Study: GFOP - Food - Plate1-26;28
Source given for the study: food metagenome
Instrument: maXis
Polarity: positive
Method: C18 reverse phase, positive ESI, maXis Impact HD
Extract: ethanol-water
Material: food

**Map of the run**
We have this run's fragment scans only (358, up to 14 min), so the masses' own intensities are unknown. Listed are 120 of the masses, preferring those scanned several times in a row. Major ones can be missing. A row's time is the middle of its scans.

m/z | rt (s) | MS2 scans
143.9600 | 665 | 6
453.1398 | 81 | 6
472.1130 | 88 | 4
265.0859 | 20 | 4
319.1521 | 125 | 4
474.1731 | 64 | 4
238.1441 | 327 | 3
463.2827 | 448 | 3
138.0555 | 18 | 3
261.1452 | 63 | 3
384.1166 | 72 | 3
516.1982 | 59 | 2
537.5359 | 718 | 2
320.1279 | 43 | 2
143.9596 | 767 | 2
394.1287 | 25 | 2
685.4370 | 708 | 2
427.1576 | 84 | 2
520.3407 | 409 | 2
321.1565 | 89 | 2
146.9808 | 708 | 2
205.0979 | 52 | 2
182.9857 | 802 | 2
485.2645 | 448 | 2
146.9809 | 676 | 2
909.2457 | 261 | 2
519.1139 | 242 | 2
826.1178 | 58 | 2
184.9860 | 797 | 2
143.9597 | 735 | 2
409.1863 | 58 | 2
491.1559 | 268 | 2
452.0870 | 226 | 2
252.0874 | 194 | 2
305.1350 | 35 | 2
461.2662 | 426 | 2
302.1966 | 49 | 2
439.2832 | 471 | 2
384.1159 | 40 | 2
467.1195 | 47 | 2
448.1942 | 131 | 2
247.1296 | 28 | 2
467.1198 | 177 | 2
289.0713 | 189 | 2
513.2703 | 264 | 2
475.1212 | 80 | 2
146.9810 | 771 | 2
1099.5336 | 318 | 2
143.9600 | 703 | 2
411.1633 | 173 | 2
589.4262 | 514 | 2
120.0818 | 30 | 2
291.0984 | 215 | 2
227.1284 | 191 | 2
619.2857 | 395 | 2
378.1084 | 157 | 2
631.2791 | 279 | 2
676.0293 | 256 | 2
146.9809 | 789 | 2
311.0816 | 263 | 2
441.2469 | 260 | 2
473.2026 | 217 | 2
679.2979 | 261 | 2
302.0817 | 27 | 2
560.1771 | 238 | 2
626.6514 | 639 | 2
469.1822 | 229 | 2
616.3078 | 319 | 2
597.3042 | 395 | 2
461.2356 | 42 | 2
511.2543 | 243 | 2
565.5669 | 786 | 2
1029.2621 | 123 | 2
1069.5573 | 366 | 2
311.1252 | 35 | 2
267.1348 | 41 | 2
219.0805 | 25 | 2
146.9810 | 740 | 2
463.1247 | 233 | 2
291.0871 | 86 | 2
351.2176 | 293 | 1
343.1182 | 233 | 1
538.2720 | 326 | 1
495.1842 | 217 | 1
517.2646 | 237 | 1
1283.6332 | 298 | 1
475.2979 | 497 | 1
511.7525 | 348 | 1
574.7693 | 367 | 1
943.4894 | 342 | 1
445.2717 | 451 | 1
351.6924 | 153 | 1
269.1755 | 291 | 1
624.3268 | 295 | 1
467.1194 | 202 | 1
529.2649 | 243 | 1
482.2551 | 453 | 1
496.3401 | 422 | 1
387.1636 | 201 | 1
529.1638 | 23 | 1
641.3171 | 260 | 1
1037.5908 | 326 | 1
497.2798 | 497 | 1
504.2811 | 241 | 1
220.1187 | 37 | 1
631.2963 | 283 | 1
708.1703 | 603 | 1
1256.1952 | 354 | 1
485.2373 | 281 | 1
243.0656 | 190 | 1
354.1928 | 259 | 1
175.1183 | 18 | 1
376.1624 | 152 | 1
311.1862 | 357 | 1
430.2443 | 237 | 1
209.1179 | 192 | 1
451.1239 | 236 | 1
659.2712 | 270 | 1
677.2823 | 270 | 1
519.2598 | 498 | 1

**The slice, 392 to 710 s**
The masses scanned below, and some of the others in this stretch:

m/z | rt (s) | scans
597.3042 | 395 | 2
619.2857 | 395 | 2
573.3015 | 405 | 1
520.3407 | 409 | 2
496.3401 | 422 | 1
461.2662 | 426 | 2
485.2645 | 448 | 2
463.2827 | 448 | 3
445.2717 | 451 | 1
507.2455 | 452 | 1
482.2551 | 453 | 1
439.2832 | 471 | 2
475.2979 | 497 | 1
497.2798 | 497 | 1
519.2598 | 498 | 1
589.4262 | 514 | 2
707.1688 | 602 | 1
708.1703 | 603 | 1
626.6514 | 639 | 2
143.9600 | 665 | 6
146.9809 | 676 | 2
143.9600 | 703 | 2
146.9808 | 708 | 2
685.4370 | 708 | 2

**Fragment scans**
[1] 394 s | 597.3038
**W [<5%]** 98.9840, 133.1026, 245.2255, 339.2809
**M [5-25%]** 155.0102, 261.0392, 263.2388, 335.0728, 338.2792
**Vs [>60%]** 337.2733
The ion is C27H50O12P+. A better scan would help confirm this.

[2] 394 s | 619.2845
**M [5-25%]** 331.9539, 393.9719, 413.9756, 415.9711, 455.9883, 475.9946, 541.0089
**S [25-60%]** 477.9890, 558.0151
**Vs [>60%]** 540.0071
The ion is C27H49NaO12P+. A better scan would help confirm this. Much of the strong signal is not assigned to this ion.

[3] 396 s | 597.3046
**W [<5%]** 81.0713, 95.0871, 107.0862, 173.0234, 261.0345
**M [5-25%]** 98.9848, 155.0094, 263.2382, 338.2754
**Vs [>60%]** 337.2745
A weak lead: LPI 18:2, C27H49O12P, [M+H]+. Confidence 0.67.
Fragment ions:
98.9848 = H4O4P+
107.0862 = C8H11+
263.2382 = C18H31O+
337.2745 = C21H37O3+

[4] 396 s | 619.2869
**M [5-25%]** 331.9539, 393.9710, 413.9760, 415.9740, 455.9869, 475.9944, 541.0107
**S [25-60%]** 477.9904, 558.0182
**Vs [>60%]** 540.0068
Elutes with scan 3, and the two masses fit one molecule, C27H49O12P, as [M+H]+ there and [M+Na]+ here. That would make the ion C27H49NaO12P+.

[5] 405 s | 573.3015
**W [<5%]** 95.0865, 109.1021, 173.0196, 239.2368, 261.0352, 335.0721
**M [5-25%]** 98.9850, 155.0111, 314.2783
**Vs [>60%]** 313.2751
Probably LPI 16:0, C25H49O12P, as [M+H]+. Confidence 0.90.
Fragment ions:
98.9850 = H4O4P+
155.0111 = C3H8O5P+
313.2751 = C19H37O3+

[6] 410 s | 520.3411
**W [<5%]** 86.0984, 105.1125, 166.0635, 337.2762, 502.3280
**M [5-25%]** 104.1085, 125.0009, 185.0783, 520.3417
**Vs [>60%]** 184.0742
lysophosphatidylcholine; LPC 18:2; C26H50NO7P; [M+H]+.
Fragment ions:
125.0009 = C2H6O4P+
184.0742 = C5H15NO4P+
520.3417 = C26H51NO7P+ precursor

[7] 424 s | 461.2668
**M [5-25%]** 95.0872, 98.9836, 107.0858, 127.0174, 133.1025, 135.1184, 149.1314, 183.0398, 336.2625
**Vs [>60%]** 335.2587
Tentatively CCC=CCC=CCC=CCCCCCCCC(=O)OCC(O)COP(=O)(O)OCC or a related isomer (C23H41O7P, [M+H]+). Confidence 0.52. Class: Glycerophospholipids. A better scan would help confirm this.
Possible structures for C23H41O7P [M+H]+ (probability):
CCC=CCC=CCC=CCCCCCCCC(=O)OCC(O)COP(=O)(O)OCC (0.39)
CCC=CCC=CCC=CCCCCCCCC(=O)OC(CO)COP(=O)(O)OCC (in silico) (0.03)
something else (0.58)
Fragment ions:
98.9836 = H4O4P+
107.0858 = C8H11+
133.1025 = C10H13+
135.1184 = C10H15+
335.2587 = C21H35O3+

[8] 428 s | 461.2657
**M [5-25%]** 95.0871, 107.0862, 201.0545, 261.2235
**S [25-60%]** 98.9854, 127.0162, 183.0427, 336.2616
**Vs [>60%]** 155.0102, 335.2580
Tentatively CCC=CCC=CCC=CCCCCCCCC(=O)OCC(O)COP(=O)(O)OCC or a related isomer (C23H41O7P, [M+H]+). Confidence 0.52.
Possible structures for C23H41O7P [M+H]+ (probability):
CCC=CCC=CCC=CCCCCCCCC(=O)OCC(O)COP(=O)(O)OCC (0.43)
CCC=CCC=CCC=CCCCCCCCC(=O)OC(CO)COP(=O)(O)OCC (in silico) (0.04)
something else (0.53)
Fragment ions:
98.9854 = H4O4P+
107.0862 = C8H11+
127.0162 = C2H8O4P+
155.0102 = C3H8O5P+
183.0427 = C5H12O5P+
201.0545 = C12H9O3+
261.2235 = C18H29O+
335.2580 = C21H35O3+

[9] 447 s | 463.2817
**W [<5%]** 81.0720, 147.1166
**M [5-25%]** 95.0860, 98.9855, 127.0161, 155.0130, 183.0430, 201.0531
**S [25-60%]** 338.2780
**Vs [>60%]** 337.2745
Tentatively CCCCCC=CCC=CCCCCCCCC(=O)OCC(O)COP(=O)(O)OCC or a related isomer (C23H43O7P, [M+H]+). Confidence 0.53.
Possible structures for C23H43O7P [M+H]+ (probability):
CCCCCC=CCC=CCCCCCCCC(=O)OCC(O)COP(=O)(O)OCC (0.41)
CCCCCC=CCC=CCCCCCCCC(=O)OC(CO)COP(=O)(O)OCC (in silico) (0.05)
something else (0.54)
Fragment ions:
95.0860 = C7H11+
98.9855 = H4O4P+
127.0161 = C2H8O4P+
183.0430 = C5H12O5P+
201.0531 = C5H14O6P+
337.2745 = C21H37O3+

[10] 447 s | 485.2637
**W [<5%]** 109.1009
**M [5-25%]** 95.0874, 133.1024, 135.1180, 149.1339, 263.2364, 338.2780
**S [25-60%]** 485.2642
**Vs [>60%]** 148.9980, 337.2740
Comes out with scan 9, and the two masses fit one molecule, C23H43O7P, as [M+H]+ there and [M+Na]+ here. Tentatively CCCCCC=CCC=CCCCCCCCC(=O)OCC(O)COP(=O)(O)OCC or a related isomer (C23H43O7P, [M+Na]+). Confidence 0.52. Class: Glycerophospholipids.
Possible structures for C23H43O7P [M+Na]+ (probability):
CCCCCC=CCC=CCCCCCCCC(=O)OCC(O)COP(=O)(O)OCC (0.35)
CCCCCC=CCC=CCCCCCCCC(=O)OCC(O)COP(=O)(OC)OC (in silico) (0.07)
something else (0.58)
Fragment ions:
109.1009 = C8H13+
133.1024 = C10H13+
135.1180 = C10H15+
148.9980 = C2H7NaO4P+
149.1339 = C11H17+
263.2364 = C16H32NaO+
485.2642 = C23H43NaO7P+ precursor

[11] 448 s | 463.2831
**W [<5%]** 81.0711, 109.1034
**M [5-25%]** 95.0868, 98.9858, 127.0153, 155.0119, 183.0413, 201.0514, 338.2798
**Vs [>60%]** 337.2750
Tentatively CCCCCC=CCC=CCCCCCCCC(=O)OCC(O)COP(=O)(O)OCC or a related isomer (C23H43O7P, [M+H]+). Confidence 0.53.
Possible structures for C23H43O7P [M+H]+ (probability):
CCCCCC=CCC=CCCCCCCCC(=O)OCC(O)COP(=O)(O)OCC (0.41)
CCCCCC=CCC=CCCCCCCCC(=O)OC(CO)COP(=O)(O)OCC (in silico) (0.05)
something else (0.54)
Fragment ions:
81.0711 = C6H9+
95.0868 = C7H11+
127.0153 = C2H8O4P+
155.0119 = C3H8O5P+
337.2750 = C21H37O3+

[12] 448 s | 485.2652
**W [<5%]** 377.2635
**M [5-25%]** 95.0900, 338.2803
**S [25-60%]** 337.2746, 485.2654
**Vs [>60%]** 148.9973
Appears at about the same time as scan 9, and together they fit one molecule, C23H43O7P, as [M+H]+ there and [M+Na]+ here. Tentatively CCCCCC=CCC=CCCCCCCCC(=O)OCC(O)COP(=O)(O)OCC or a related isomer (C23H43O7P, [M+Na]+). Confidence 0.52.
Possible structures for C23H43O7P [M+Na]+ (probability):
CCCCCC=CCC=CCCCCCCCC(=O)OCC(O)COP(=O)(O)OCC (0.35)
CCCCCC=CCC=CCCCCCCCC(=O)OCC(O)COP(=O)(OC)OC (in silico) (0.07)
something else (0.58)
Fragment ions:
148.9973 = C2H7NaO4P+
485.2654 = C23H43NaO7P+ precursor

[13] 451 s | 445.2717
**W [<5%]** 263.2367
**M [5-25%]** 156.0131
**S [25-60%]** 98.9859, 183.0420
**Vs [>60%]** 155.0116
Comes out with scan 9, and together they fit one molecule, C23H43O7P, as [M+H]+ there and [M+H-H2O]+ here. The ion is then C23H42O6P+.
Fragment ions:
155.0116 = C3H8O5P+
183.0420 = C5H12O5P+

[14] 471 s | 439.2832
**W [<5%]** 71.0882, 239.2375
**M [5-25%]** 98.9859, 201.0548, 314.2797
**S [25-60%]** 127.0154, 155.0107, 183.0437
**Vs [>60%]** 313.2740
Tentatively CCCCCCCCCCCCCCCC(=O)OCC(O)COP(=O)(O)OCC or a related isomer (C21H43O7P, [M+H]+). Confidence 0.69.
Fragment ions:
127.0154 = C2H8O4P+
155.0107 = C3H8O5P+
239.2375 = C16H31O+
313.2740 = C19H37O3+

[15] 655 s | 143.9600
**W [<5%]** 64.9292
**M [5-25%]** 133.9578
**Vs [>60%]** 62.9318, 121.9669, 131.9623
Likely inorganic or metal-containing ion. Confidence 0.80.

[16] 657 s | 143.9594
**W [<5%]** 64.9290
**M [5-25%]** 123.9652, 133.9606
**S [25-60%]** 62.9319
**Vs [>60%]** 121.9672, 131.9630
Likely inorganic or metal-containing ion. Confidence 0.80.

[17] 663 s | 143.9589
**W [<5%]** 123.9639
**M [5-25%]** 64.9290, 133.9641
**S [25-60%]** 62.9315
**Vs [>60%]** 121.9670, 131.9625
Likely inorganic or metal-containing ion. Confidence 0.80.

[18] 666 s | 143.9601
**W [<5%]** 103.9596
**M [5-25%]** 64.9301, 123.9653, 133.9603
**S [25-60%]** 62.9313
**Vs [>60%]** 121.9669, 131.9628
Likely inorganic or metal-containing ion. Confidence 0.80.

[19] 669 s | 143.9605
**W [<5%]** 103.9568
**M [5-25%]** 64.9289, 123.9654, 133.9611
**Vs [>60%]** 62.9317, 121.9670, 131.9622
Likely inorganic or metal-containing ion. Confidence 0.80.

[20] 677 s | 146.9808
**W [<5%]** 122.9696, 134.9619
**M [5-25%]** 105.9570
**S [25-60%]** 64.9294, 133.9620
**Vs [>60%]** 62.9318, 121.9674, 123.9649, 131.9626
Likely inorganic or metal-containing ion. Confidence 0.80.

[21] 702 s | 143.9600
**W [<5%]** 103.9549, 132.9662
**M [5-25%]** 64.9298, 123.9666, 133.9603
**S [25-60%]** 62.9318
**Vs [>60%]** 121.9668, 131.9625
Likely inorganic or metal-containing ion. Confidence 0.80.

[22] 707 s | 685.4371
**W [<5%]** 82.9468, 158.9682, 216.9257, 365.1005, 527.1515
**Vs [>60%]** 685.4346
The ion is C42H63NaO4P+. This ion alone may not settle the call.

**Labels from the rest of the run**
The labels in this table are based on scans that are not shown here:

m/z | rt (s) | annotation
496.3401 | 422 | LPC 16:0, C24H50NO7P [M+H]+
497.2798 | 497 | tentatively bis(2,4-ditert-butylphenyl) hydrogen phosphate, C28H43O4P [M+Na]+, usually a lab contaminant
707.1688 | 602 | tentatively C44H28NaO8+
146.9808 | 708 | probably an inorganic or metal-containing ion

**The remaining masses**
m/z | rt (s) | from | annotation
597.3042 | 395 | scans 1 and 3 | tentatively LPI 18:2, C27H49O12P [M+H]+
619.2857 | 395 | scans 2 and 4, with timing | probably [M+Na]+ of the molecule that gives 597.3042 (tentatively LPI 18:2)
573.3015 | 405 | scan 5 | likely LPI 16:0, C25H49O12P [M+H]+
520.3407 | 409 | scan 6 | LPC 18:2, C26H50NO7P [M+H]+
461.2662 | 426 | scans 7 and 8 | tentatively CCC=CCC=CCC=CCCCCCCCC(=O)OCC(O)COP(=O)(O)OCC or an isomer, C23H41O7P [M+H]+
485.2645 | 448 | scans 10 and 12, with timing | probably [M+Na]+ of the molecule that gives 463.2827 (tentatively CCCCCC=CCC=CCCCCCCCC(=O)OCC(O)COP(=O)(O)OCC or an isomer)
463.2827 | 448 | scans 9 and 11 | tentatively CCCCCC=CCC=CCCCCCCCC(=O)OCC(O)COP(=O)(O)OCC or an isomer, C23H43O7P [M+H]+
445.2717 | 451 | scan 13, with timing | probably [M+H-H2O]+ of the molecule that gives 463.2827 (tentatively CCCCCC=CCC=CCCCCCCCC(=O)OCC(O)COP(=O)(O)OCC or an isomer)
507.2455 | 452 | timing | probably [M+2Na-H]+ of the molecule that gives 463.2827 (tentatively CCCCCC=CCC=CCCCCCCCC(=O)OCC(O)COP(=O)(O)OCC or an isomer)
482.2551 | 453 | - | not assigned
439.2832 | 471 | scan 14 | tentatively CCCCCCCCCCCCCCCC(=O)OCC(O)COP(=O)(O)OCC or an isomer, C21H43O7P [M+H]+
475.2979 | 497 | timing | probably [M+H]+ of the molecule that gives 497.2798 (C28H43O4P), usually a lab contaminant
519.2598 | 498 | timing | probably [M+2Na-H]+ of the molecule that gives 497.2798 (C28H43O4P), usually a lab contaminant
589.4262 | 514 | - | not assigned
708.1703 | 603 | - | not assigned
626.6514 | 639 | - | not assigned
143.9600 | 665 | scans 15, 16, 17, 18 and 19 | probably an inorganic or metal-containing ion
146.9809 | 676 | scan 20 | probably an inorganic or metal-containing ion
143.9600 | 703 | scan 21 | probably an inorganic or metal-containing ion
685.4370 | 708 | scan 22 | probably C42H63NaO4P+

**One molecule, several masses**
- At 395 s, 2 masses probably come from one molecule, tentatively LPI 18:2 (C27H49O12P): 597.3042 [M+H]+ and 619.2857 [M+Na]+.
- At 448 s, 4 masses probably come from one molecule, tentatively CCCCCC=CCC=CCCCCCCCC(=O)OCC(O)COP(=O)(O)OCC or an isomer (C23H43O7P): 463.2827 [M+H]+, 485.2645 [M+Na]+, 445.2717 [M+H-H2O]+ and 507.2455 [M+2Na-H]+.
- At 497 s, 3 masses probably come from one molecule, tentatively bis(2,4-ditert-butylphenyl) hydrogen phosphate (C28H43O4P), usually a lab contaminant: 497.2798 [M+Na]+, 475.2979 [M+H]+ and 519.2598 [M+2Na-H]+.